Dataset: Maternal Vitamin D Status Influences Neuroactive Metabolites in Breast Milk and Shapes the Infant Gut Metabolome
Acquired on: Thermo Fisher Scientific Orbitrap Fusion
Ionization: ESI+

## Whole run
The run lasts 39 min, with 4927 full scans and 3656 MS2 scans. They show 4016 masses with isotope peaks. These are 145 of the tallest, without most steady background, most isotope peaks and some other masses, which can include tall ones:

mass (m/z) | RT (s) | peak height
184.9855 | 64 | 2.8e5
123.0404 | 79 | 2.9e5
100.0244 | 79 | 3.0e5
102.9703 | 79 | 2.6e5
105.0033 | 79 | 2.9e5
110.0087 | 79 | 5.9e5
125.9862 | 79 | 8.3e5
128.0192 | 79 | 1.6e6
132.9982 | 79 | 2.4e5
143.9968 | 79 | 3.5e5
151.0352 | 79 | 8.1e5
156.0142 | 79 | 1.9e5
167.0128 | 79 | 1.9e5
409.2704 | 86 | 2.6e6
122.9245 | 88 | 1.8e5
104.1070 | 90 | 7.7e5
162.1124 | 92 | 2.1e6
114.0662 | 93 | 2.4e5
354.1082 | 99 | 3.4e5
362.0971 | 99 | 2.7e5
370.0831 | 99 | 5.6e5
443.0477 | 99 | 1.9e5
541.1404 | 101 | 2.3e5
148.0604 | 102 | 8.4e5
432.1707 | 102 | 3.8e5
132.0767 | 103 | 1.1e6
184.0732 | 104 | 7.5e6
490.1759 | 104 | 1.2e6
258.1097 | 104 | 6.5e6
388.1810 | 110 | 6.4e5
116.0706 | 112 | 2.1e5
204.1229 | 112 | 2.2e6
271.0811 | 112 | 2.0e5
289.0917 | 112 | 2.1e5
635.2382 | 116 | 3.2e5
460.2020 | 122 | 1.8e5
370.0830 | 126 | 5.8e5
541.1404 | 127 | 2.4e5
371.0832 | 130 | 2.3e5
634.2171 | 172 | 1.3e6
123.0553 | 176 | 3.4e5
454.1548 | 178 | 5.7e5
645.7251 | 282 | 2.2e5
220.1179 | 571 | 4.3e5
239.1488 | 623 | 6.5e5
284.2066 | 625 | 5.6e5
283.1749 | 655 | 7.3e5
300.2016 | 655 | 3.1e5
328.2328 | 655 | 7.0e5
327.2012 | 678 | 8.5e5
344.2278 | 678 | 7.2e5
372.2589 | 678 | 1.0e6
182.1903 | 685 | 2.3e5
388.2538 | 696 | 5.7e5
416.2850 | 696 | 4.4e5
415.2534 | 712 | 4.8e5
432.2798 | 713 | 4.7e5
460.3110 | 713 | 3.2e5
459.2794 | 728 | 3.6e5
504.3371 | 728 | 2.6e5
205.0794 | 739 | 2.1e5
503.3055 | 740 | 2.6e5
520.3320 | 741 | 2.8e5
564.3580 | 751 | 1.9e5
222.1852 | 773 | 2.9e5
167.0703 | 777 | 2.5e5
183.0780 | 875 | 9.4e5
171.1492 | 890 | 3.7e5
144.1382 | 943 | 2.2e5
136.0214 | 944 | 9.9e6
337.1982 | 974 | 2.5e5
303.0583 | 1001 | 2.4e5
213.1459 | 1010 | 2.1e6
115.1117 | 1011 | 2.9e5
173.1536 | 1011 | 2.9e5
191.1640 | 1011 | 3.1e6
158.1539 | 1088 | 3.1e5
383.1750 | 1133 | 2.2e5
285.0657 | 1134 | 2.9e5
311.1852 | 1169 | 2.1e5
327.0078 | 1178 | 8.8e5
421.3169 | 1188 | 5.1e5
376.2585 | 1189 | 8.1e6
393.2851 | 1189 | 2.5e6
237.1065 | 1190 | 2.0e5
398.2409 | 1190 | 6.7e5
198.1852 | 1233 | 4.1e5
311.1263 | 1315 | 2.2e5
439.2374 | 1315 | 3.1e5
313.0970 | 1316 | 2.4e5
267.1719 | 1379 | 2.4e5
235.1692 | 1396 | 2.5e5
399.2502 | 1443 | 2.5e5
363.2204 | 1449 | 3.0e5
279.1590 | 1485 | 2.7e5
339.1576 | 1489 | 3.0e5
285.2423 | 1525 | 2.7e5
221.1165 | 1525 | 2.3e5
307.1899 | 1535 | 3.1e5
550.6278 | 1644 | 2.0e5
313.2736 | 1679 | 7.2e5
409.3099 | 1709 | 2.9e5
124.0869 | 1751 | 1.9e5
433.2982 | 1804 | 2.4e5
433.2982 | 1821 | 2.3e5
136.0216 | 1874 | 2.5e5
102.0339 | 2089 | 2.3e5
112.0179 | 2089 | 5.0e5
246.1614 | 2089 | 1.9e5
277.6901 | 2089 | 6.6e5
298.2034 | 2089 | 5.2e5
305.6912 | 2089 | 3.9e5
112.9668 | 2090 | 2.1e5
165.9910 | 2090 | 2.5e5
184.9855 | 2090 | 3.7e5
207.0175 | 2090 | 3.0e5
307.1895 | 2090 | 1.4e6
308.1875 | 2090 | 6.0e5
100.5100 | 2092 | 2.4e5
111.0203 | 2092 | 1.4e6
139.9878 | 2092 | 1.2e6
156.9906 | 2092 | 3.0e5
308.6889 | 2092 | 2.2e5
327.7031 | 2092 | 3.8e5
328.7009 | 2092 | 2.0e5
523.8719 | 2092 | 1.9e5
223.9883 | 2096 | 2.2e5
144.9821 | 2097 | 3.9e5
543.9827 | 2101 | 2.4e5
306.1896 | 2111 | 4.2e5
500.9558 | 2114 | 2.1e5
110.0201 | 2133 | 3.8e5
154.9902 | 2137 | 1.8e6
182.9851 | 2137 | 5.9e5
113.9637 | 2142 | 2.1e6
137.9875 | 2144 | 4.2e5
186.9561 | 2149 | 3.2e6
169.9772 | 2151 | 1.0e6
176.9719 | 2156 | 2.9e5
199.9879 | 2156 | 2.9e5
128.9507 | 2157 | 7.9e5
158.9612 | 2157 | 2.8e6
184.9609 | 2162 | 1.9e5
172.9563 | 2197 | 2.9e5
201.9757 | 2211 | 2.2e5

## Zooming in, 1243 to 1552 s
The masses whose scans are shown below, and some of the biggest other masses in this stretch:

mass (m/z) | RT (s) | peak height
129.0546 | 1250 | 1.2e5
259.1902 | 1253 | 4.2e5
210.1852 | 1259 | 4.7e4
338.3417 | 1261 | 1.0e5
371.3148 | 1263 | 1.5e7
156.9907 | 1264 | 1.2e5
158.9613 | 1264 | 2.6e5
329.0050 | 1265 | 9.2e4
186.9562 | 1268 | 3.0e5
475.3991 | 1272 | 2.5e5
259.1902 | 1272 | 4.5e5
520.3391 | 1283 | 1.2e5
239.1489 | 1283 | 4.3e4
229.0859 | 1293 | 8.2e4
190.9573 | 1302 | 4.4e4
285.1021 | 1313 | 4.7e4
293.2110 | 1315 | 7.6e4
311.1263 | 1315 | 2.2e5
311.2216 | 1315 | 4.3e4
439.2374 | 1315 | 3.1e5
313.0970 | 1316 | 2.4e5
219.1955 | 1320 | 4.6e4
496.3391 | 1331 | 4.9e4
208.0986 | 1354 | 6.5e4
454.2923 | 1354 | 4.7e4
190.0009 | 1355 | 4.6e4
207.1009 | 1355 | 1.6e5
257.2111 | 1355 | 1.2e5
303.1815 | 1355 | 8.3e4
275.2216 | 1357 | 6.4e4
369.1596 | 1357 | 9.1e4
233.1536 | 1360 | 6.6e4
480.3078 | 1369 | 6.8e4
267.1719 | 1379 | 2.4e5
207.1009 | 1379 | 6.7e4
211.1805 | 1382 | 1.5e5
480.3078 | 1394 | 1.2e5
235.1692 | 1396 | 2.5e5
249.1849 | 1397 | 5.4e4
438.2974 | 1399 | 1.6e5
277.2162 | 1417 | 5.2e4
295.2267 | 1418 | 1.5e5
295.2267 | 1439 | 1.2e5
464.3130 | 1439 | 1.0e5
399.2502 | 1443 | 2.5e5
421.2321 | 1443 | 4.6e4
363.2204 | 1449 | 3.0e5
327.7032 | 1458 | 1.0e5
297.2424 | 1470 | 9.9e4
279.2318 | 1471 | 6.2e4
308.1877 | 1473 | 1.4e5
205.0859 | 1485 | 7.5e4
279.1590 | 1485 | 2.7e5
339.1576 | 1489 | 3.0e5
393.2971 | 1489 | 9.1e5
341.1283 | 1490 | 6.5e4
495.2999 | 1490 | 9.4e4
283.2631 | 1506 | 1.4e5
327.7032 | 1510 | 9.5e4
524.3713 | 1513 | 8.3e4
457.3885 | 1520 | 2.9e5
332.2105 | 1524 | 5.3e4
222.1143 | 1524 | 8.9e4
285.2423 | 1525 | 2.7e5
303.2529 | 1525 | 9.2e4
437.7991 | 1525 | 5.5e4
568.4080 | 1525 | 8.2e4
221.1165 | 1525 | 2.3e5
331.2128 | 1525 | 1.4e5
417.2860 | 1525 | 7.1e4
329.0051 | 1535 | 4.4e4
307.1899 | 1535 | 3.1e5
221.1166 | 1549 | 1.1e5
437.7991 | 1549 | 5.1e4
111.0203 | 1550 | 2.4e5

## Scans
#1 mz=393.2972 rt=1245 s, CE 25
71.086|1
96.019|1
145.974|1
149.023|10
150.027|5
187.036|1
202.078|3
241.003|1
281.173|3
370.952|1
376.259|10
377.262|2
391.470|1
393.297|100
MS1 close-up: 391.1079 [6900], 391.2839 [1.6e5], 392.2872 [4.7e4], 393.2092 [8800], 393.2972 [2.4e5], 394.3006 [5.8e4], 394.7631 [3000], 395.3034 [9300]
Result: Composition C22H42NaO4+; not identified further.

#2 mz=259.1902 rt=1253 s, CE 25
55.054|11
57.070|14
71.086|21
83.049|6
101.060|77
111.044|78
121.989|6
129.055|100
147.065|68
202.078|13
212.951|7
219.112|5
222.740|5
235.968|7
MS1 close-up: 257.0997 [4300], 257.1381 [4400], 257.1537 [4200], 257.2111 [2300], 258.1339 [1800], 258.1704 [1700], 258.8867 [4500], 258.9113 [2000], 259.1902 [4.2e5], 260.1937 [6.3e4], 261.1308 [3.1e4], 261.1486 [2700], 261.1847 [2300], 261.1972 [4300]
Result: Likely Mono(2-ethylhexyl) adipate, CCCCC(CC)COC(=O)CCCCC(=O)O or a close isomer (C14H26O4, [M+H]+). Class: Fatty Acyls.
Peak formulas, by exact mass: 55.054 C4H7+; 57.070 C4H9+; 71.086 C5H11+; 83.049 C5H7O+; 101.060 C5H9O2+; 111.044 C6H7O2+; 129.055 C6H9O3+; 147.065 C6H11O4+
Possible structures for C14H26O4 [M+H]+ (probability): Mono(2-ethylhexyl) adipate, CCCCC(CC)COC(=O)CCCCC(=O)O (0.20); Diisobutyl adipate, CC(C)COC(=O)CCCCC(=O)OCC(C)C (0.04); other (0.76)

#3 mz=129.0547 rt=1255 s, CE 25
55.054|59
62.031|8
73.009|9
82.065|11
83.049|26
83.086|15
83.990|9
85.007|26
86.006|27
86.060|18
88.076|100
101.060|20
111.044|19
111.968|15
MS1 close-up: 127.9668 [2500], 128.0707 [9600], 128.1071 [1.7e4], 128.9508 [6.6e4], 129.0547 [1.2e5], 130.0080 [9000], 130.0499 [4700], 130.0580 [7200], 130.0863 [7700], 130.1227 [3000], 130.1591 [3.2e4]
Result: Composition C6H9O3+; not identified further. Possibly formed in the source. Much of the strong signal is not assigned to this ion.

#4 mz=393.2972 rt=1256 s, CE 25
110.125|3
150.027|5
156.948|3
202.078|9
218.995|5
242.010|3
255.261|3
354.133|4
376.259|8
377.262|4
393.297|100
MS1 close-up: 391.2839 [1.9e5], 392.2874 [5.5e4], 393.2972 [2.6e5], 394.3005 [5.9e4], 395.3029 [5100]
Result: Composition C22H42NaO4+; not identified further. A better scan would help confirm this.

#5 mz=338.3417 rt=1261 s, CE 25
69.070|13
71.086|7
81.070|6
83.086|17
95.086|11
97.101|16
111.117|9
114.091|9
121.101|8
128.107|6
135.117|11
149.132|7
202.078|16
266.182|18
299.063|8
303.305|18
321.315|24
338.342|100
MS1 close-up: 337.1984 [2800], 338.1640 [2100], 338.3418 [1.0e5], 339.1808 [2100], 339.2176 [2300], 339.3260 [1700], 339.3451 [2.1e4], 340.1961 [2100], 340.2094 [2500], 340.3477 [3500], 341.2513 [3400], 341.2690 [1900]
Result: A weak lead: FA 22:1 amide, C22H43NO, [M+H]+.
Peak formulas, by exact mass: 69.070 C5H9+; 71.086 C5H11+; 81.070 C6H9+; 83.086 C6H11+; 95.086 C7H11+; 97.101 C7H13+; 111.117 C8H15+; 114.091 C6H12NO+; 121.101 C9H13+; 128.107 C7H14NO+; 135.117 C10H15+; 149.132 C11H17+; 303.305 C22H39+; 321.315 C22H41O+; 338.342 precursor

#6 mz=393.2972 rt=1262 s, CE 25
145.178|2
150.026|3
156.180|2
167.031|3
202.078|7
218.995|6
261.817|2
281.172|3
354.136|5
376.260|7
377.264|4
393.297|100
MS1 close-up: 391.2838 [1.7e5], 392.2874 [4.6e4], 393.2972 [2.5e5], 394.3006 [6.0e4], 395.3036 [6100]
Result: Composition C22H42NaO4+; not identified further. A better scan would help confirm this.

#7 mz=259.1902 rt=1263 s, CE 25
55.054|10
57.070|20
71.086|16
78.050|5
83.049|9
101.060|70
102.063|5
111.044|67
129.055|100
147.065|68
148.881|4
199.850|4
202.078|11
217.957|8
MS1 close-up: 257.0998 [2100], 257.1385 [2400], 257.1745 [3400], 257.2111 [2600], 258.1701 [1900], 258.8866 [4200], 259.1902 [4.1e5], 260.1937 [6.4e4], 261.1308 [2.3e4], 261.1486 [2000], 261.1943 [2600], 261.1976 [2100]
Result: Likely Mono(2-ethylhexyl) adipate, CCCCC(CC)COC(=O)CCCCC(=O)O or a close isomer (C14H26O4, [M+H]+).
Peak formulas, by exact mass: 55.054 C4H7+; 57.070 C4H9+; 71.086 C5H11+; 83.049 C5H7O+; 101.060 C5H9O2+; 111.044 C6H7O2+; 129.055 C6H9O3+; 147.065 C6H11O4+
Possible structures for C14H26O4 [M+H]+ (probability): Mono(2-ethylhexyl) adipate, CCCCC(CC)COC(=O)CCCCC(=O)O (0.20); Diisobutyl adipate, CC(C)COC(=O)CCCCC(=O)OCC(C)C (0.04); other (0.76)

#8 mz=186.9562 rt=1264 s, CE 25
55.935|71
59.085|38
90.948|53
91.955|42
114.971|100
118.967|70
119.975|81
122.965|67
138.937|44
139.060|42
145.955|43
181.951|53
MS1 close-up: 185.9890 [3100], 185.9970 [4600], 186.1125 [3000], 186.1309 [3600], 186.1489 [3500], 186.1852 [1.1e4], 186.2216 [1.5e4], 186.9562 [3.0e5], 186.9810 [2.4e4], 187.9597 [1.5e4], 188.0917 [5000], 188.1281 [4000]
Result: Reads as inorganic or metal-containing ion.

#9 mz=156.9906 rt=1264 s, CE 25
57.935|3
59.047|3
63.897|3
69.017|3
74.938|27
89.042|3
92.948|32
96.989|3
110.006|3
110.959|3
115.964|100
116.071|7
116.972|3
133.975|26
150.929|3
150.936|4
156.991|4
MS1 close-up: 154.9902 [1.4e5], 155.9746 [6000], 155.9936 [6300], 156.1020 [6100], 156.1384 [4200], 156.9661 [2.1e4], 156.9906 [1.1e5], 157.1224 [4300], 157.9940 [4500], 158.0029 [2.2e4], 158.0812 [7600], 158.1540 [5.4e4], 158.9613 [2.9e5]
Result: Reads as inorganic or metal-containing ion.

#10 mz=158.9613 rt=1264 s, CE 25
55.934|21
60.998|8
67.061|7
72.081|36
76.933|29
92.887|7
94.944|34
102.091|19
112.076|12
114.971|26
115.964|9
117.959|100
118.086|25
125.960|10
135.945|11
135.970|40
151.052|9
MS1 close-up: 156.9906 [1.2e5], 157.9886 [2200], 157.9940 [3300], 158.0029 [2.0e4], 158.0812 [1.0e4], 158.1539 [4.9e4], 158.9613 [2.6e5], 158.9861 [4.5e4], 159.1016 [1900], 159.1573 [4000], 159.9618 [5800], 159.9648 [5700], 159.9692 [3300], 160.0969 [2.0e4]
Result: Reads as salt cluster ion.

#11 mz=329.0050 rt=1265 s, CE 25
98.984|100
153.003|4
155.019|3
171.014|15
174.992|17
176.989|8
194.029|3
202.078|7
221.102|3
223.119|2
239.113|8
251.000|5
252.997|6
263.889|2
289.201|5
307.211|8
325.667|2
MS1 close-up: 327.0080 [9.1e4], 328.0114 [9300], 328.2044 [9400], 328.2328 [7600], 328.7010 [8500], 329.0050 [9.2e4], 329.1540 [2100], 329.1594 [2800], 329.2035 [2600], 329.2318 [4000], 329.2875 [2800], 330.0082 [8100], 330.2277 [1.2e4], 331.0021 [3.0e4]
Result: C9H19Cl3O4P+; most likely C9H18Cl3O4P as [M+H]+. No structure assigned. Class: Organic phosphoric acids and derivatives. What was isolated is the M+2 isotope of that ion.

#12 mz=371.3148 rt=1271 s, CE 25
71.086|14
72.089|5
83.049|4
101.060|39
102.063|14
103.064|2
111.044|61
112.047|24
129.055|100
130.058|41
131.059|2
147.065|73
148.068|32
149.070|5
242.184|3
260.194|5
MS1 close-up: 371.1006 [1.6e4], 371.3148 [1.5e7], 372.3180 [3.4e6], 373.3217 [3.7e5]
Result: Tentatively Di(2-ethylhexyl) adipate, CCCCC(CC)COC(=O)CCCCC(=O)OCC(CC)CCCC (C22H42O4, [M+H]+). Class: Fatty Acyls.
Peak formulas, by exact mass: 71.086 C5H11+; 83.049 C5H7O+; 101.060 C5H9O2+; 111.044 C6H7O2+; 129.055 C6H9O3+; 147.065 C6H11O4+
Possible structures for C22H42O4 [M+H]+ (probability): Di(2-ethylhexyl) adipate, CCCCC(CC)COC(=O)CCCCC(=O)OCC(CC)CCCC (0.69); other (0.31)

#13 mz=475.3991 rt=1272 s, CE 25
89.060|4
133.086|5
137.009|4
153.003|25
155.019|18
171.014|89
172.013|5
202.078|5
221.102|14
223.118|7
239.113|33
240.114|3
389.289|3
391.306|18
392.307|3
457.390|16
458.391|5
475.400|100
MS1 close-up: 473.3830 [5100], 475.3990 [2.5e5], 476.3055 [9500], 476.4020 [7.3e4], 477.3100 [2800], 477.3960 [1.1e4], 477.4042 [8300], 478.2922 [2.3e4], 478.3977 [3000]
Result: Mass differences fit H2O to 457.390. Small ions: 133.086 C6H13O3+.

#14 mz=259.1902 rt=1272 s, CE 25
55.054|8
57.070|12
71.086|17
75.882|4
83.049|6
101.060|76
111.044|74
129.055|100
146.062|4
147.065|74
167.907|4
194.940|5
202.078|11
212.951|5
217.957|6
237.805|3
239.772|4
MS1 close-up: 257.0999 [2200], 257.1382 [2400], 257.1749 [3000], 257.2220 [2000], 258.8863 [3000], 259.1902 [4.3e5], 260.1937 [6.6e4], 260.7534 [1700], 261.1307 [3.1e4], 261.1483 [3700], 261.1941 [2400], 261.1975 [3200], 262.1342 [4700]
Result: Likely Mono(2-ethylhexyl) adipate, CCCCC(CC)COC(=O)CCCCC(=O)O or a close isomer (C14H26O4, [M+H]+).
Peak formulas, by exact mass: 55.054 C4H7+; 57.070 C4H9+; 71.086 C5H11+; 83.049 C5H7O+; 101.060 C5H9O2+; 111.044 C6H7O2+; 129.055 C6H9O3+; 147.065 C6H11O4+
Possible structures for C14H26O4 [M+H]+ (probability): Mono(2-ethylhexyl) adipate, CCCCC(CC)COC(=O)CCCCC(=O)O (0.20); Diisobutyl adipate, CC(C)COC(=O)CCCCC(=O)OCC(C)C (0.04); other (0.76)

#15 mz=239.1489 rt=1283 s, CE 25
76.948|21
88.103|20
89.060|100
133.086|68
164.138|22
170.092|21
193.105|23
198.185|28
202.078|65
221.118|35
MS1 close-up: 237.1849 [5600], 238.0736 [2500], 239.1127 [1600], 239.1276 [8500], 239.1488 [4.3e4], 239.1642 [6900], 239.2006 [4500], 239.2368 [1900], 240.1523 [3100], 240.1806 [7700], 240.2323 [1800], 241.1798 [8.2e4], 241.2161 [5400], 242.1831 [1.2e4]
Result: Tentatively pentaethylene glycol, OCCOCCOCCOCCOCCO (C10H22O6, [M+H]+).

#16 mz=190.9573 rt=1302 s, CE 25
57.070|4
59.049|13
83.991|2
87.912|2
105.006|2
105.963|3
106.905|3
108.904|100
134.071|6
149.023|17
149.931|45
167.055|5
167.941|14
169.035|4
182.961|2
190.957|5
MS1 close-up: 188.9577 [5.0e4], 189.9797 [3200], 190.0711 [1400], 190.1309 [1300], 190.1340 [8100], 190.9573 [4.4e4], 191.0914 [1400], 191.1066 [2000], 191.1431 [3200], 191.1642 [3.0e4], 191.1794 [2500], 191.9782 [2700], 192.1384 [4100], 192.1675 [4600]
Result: No annotation.

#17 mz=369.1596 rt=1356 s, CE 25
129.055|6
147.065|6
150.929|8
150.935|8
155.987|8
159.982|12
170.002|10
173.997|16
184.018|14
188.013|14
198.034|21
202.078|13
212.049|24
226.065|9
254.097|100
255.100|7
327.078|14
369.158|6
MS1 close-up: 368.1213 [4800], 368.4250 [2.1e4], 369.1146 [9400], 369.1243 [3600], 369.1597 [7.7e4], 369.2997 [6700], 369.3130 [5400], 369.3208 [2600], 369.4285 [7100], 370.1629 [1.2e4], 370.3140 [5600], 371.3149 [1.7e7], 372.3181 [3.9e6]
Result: Small ions: 129.055 C6H9O3+.

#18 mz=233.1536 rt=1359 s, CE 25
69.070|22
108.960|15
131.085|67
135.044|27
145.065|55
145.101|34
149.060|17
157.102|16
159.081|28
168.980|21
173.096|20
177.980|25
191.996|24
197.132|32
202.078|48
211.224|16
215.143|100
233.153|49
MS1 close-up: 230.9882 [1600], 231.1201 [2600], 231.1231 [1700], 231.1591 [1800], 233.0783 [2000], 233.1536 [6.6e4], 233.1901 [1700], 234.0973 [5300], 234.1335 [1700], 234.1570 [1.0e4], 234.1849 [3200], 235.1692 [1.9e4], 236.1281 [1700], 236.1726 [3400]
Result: Composition C15H21O2+; not identified further.
Peak formulas, by exact mass: 69.070 C5H9+; 131.085 C10H11+; 135.044 C8H7O2+; 145.065 C10H9O+; 145.101 C11H13+; 149.060 C9H9O2+; 157.102 C12H13+; 159.081 C11H11O+; 173.096 C12H13O+; 197.132 C15H17+; 215.143 C15H19O+; 233.153 precursor

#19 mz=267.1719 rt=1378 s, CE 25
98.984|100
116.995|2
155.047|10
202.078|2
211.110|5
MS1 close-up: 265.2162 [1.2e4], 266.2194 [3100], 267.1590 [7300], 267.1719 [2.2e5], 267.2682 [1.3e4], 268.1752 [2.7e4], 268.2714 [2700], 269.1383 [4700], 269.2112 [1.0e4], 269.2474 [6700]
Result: [M+H]+ of C12H27O4P: Tributyl phosphate, CCCCOP(=O)(OCCCC)OCCCC, or an isomer much like it.
Peak formulas, by exact mass: 98.984 H4O4P+; 155.047 C4H12O4P+; 211.110 C8H20O4P+
Possible structures for C12H27O4P [M+H]+ (probability): Tributyl phosphate, CCCCOP(=O)(OCCCC)OCCCC (0.46); other (0.54)

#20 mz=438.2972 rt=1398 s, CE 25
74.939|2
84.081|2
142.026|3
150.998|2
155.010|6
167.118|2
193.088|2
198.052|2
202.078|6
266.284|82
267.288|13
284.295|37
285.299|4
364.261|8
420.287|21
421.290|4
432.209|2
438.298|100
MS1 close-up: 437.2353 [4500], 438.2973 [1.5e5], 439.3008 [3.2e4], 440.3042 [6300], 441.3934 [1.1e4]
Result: Level 3: C21H44NO6P | [M+H]+ | LPE O-16:1 or isomer.
Peak formulas, by exact mass: 84.081 C5H10N+; 142.026 C2H9NO4P+; 155.010 C3H8O5P+; 198.052 C5H13NO5P+; 266.284 C18H36N+; 284.295 C18H38NO+; 364.261 C18H39NO4P+; 420.287 C21H43NO5P+; 438.298 precursor

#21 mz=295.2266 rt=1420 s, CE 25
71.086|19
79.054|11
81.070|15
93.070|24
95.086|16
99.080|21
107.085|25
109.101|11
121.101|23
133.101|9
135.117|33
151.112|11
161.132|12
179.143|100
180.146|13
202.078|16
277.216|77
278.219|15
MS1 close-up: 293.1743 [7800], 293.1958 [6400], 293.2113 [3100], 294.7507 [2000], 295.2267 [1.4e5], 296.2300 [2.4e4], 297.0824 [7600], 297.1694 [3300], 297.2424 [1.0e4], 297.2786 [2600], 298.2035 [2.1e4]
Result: [M+H]+ of C18H30O3. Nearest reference: FA 18:3;O; the fit is partial. Belongs to fatty acid.
Peak formulas, by exact mass: 71.086 C5H11+; 79.054 C6H7+; 81.070 C6H9+; 93.070 C7H9+; 95.086 C7H11+; 99.080 C6H11O+; 107.085 C8H11+; 109.101 C8H13+; 121.101 C9H13+; 133.101 C10H13+; 135.117 C10H15+; 151.112 C10H15O+; 161.132 C12H17+; 179.143 C12H19O+; 277.216 C18H29O2+

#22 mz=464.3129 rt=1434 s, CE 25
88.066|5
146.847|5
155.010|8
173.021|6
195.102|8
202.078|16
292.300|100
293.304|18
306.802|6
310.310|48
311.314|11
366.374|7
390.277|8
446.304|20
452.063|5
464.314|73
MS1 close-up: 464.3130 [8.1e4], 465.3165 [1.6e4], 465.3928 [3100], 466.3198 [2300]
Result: [M+H]+ of C23H46NO6P. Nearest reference: LPE O-18:2; the fit is partial. Double-bond position and branching are not determined. (ether lysophosphatidylethanolamine).
Peak formulas, by exact mass: 155.010 C3H8O5P+; 173.021 C3H10O6P+; 292.300 C20H38N+; 310.310 C20H40NO+; 390.277 C20H41NO4P+; 446.304 C23H45NO5P+; 464.314 precursor

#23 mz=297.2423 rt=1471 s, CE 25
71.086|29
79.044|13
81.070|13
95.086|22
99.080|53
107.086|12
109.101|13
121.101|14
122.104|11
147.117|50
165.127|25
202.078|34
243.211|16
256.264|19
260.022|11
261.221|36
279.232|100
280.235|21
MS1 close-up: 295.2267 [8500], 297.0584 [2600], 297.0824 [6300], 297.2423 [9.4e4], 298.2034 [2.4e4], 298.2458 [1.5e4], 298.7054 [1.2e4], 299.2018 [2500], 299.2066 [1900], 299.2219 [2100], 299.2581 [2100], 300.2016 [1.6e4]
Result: Composition C18H33O3+; not identified further. Class: Fatty Acyls.
Peak formulas, by exact mass: 71.086 C5H11+; 81.070 C6H9+; 95.086 C7H11+; 99.080 C6H11O+; 107.086 C8H11+; 109.101 C8H13+; 121.101 C9H13+; 147.117 C11H15+; 165.127 C11H17O+; 243.211 C18H27+; 261.221 C18H29O+; 279.232 C18H31O2+

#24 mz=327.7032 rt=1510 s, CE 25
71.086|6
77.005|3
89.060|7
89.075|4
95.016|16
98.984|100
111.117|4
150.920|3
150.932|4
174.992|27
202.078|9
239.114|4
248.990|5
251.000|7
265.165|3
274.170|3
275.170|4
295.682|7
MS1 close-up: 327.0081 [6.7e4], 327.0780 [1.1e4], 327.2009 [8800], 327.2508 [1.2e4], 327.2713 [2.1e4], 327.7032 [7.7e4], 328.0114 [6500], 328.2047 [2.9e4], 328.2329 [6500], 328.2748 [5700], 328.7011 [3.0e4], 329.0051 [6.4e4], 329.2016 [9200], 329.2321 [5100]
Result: Small ions: 89.060 C4H9O2+, 71.086 C5H11+. The spectrum may be mixed.

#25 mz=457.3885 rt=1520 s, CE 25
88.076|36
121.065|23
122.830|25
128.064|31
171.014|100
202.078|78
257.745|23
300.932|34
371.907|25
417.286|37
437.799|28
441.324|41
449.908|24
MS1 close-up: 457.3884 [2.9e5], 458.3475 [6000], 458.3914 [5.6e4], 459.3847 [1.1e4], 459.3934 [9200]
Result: Small ions: 121.065 C8H9O+, 88.076 C4H10NO+.

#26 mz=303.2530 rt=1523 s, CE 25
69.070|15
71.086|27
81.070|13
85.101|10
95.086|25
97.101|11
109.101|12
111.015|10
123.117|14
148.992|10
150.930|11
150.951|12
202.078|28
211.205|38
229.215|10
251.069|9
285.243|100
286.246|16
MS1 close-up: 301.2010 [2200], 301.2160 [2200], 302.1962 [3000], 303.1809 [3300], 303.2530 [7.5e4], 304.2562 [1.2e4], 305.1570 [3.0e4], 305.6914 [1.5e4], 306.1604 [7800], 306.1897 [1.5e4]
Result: Level 3: C17H34O4 | [M+H]+ | MG 14:0 or isomer. The spectrum gives chain length, not branching or attachment site.
Peak formulas, by exact mass: 69.070 C5H9+; 71.086 C5H11+; 81.070 C6H9+; 85.101 C6H13+; 95.086 C7H11+; 97.101 C7H13+; 109.101 C8H13+; 123.117 C9H15+; 211.205 C14H27O+; 229.215 C14H29O2+; 285.243 C17H33O3+

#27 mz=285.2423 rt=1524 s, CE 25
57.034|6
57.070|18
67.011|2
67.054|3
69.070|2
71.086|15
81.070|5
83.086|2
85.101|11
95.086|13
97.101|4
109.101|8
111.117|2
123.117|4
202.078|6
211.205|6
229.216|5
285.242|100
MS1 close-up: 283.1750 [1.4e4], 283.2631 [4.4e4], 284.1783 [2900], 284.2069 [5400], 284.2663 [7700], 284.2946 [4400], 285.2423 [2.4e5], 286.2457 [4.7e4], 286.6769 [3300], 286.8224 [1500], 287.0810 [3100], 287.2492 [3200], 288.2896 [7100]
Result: Appears at about the same time as scan 26, and the two masses fit one molecule, C17H34O4, as [M+H]+ there and [M+H-H2O]+ here. So this ion is probably C17H33O3+.
Peak formulas, by exact mass: 57.034 C3H5O+; 57.070 C4H9+; 67.054 C5H7+; 69.070 C5H9+; 71.086 C5H11+; 81.070 C6H9+; 83.086 C6H11+; 85.101 C6H13+; 95.086 C7H11+; 97.101 C7H13+; 109.101 C8H13+; 111.117 C8H15+; 123.117 C9H15+; 211.205 C14H27O+; 229.216 C14H29O2+; 285.242 precursor

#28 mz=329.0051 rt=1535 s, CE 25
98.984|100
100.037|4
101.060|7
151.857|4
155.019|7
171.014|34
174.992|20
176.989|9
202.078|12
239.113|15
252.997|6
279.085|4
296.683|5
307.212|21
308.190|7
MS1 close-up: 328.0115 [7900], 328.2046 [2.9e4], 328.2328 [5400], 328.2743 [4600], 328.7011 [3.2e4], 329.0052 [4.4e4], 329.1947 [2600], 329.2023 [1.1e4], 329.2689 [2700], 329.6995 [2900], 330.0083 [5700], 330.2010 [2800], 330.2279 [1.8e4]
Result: Small ions: 101.060 C5H9O2+. Ranked ion formulas (unconfirmed): C12H10O9P+, score 0.62; C13H10ClO8+, score 0.38. The spectrum may be mixed.

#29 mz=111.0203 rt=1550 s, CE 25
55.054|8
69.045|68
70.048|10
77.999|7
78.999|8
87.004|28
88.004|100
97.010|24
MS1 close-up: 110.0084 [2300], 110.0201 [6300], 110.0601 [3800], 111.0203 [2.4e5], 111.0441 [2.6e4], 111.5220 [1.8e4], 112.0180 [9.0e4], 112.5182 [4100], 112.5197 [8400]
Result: No confident match or formula.

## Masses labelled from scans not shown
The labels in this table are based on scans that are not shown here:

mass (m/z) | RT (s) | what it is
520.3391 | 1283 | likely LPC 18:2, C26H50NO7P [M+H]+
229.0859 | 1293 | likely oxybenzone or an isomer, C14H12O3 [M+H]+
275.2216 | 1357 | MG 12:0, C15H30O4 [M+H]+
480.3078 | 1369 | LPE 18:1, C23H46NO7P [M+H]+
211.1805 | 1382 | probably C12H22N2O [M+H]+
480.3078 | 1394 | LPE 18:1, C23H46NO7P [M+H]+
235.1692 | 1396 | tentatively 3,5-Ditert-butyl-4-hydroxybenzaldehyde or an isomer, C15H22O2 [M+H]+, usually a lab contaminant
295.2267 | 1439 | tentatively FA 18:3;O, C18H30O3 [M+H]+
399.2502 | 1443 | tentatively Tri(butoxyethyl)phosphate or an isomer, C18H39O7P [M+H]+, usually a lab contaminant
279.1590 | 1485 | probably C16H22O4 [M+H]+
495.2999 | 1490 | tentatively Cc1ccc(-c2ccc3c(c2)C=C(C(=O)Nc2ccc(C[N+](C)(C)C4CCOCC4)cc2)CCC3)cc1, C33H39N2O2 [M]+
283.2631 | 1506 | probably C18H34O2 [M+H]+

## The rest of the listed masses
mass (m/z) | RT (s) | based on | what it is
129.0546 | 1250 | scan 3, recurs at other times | probably C6H9O3+ (the spectrum may be mixed) (perhaps background, or a peak's tail)
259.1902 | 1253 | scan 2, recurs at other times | likely Mono(2-ethylhexyl) adipate or an isomer, C14H26O4 [M+H]+, usually a lab contaminant (perhaps background, or a peak's tail)
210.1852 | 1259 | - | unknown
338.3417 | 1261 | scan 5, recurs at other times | tentatively FA 22:1 amide, C22H43NO [M+H]+, usually a lab contaminant (perhaps background, or a peak's tail)
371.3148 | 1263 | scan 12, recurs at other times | tentatively Di(2-ethylhexyl) adipate, C22H42O4 [M+H]+, usually a lab contaminant (perhaps background, or a peak's tail)
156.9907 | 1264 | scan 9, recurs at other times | probably an inorganic or metal-containing ion (perhaps background, or a peak's tail)
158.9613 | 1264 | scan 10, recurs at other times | probably a salt cluster ion (perhaps background, or a peak's tail)
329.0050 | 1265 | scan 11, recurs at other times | perhaps an isotope peak of C9H19Cl3O4P+ (perhaps background, or a peak's tail)
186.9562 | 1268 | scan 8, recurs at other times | probably an inorganic or metal-containing ion (perhaps background, or a peak's tail)
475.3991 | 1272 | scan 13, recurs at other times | unknown (perhaps background, or a peak's tail)
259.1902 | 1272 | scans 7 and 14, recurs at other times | likely Mono(2-ethylhexyl) adipate or an isomer, C14H26O4 [M+H]+, usually a lab contaminant (perhaps background, or a peak's tail)
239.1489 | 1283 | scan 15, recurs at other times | tentatively pentaethylene glycol, C10H22O6 [M+H]+, usually a lab contaminant (perhaps background, or a peak's tail)
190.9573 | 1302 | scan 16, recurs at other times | unknown (perhaps background, or a peak's tail)
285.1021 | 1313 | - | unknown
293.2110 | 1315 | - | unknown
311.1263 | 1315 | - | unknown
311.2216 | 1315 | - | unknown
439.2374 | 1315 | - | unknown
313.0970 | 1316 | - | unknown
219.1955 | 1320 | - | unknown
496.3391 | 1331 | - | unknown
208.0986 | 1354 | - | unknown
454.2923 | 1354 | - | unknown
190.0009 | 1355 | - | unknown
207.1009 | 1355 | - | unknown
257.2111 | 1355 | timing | probably [M+H-H2O]+ of the molecule that gives 275.2216 (MG 12:0)
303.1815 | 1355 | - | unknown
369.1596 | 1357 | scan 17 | unknown
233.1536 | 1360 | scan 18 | C15H21O2+
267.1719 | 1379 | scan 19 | Tributyl phosphate or an isomer, C12H27O4P [M+H]+, usually a lab contaminant
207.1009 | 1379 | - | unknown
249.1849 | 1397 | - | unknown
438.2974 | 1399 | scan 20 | tentatively LPE O-16:1 or an isomer, C21H44NO6P [M+H]+
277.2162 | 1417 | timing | probably [M+H-H2O]+ of the molecule that gives 295.2267 (tentatively FA 18:3;O or an isomer)
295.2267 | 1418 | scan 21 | tentatively FA 18:3;O or an isomer, C18H30O3 [M+H]+
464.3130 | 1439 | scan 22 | tentatively LPE O-18:2 or an isomer, C23H46NO6P [M+H]+
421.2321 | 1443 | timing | probably [M+Na]+ of the molecule that gives 399.2502 (tentatively Tri(butoxyethyl)phosphate or an isomer), usually a lab contaminant
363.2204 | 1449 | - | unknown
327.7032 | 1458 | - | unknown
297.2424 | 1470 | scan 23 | C18H33O3+
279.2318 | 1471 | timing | probably an in-source fragment of the molecule that gives 297.2424 (C18H33O3+)
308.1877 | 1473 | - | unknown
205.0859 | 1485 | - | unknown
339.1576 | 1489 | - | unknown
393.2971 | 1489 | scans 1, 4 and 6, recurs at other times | probably C22H42NaO4+ (perhaps background, or a peak's tail)
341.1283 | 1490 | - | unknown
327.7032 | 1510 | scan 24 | unknown
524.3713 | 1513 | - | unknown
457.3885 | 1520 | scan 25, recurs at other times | unknown (perhaps background, or a peak's tail)
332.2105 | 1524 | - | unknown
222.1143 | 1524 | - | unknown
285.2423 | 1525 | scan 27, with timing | probably [M+H-H2O]+ of the molecule that gives 303.2529 (tentatively MG 14:0 or an isomer)
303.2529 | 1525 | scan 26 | tentatively MG 14:0 or an isomer, C17H34O4 [M+H]+
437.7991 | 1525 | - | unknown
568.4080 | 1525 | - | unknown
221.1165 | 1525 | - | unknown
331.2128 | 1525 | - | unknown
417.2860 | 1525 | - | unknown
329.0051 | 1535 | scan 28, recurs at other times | unknown (perhaps background, or a peak's tail)
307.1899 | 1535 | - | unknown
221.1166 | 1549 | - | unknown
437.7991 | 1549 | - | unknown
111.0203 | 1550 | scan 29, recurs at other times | unknown (perhaps background, or a peak's tail)

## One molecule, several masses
- At 1357 s, 2 masses probably come from one molecule, MG 12:0 (C15H30O4): 275.2216 [M+H]+ and 257.2111 [M+H-H2O]+.
- At 1418 s, 2 masses probably come from one molecule, tentatively FA 18:3;O or an isomer (C18H30O3): 295.2267 [M+H]+ and 277.2162 [M+H-H2O]+.
- At 1443 s, 2 masses probably come from one molecule, tentatively Tri(butoxyethyl)phosphate or an isomer (C18H39O7P), usually a lab contaminant: 399.2502 [M+H]+ and 421.2321 [M+Na]+.
- At 1525 s, 2 masses probably come from one molecule, tentatively MG 14:0 or an isomer (C17H34O4): 303.2529 [M+H]+ and 285.2423 [M+H-H2O]+.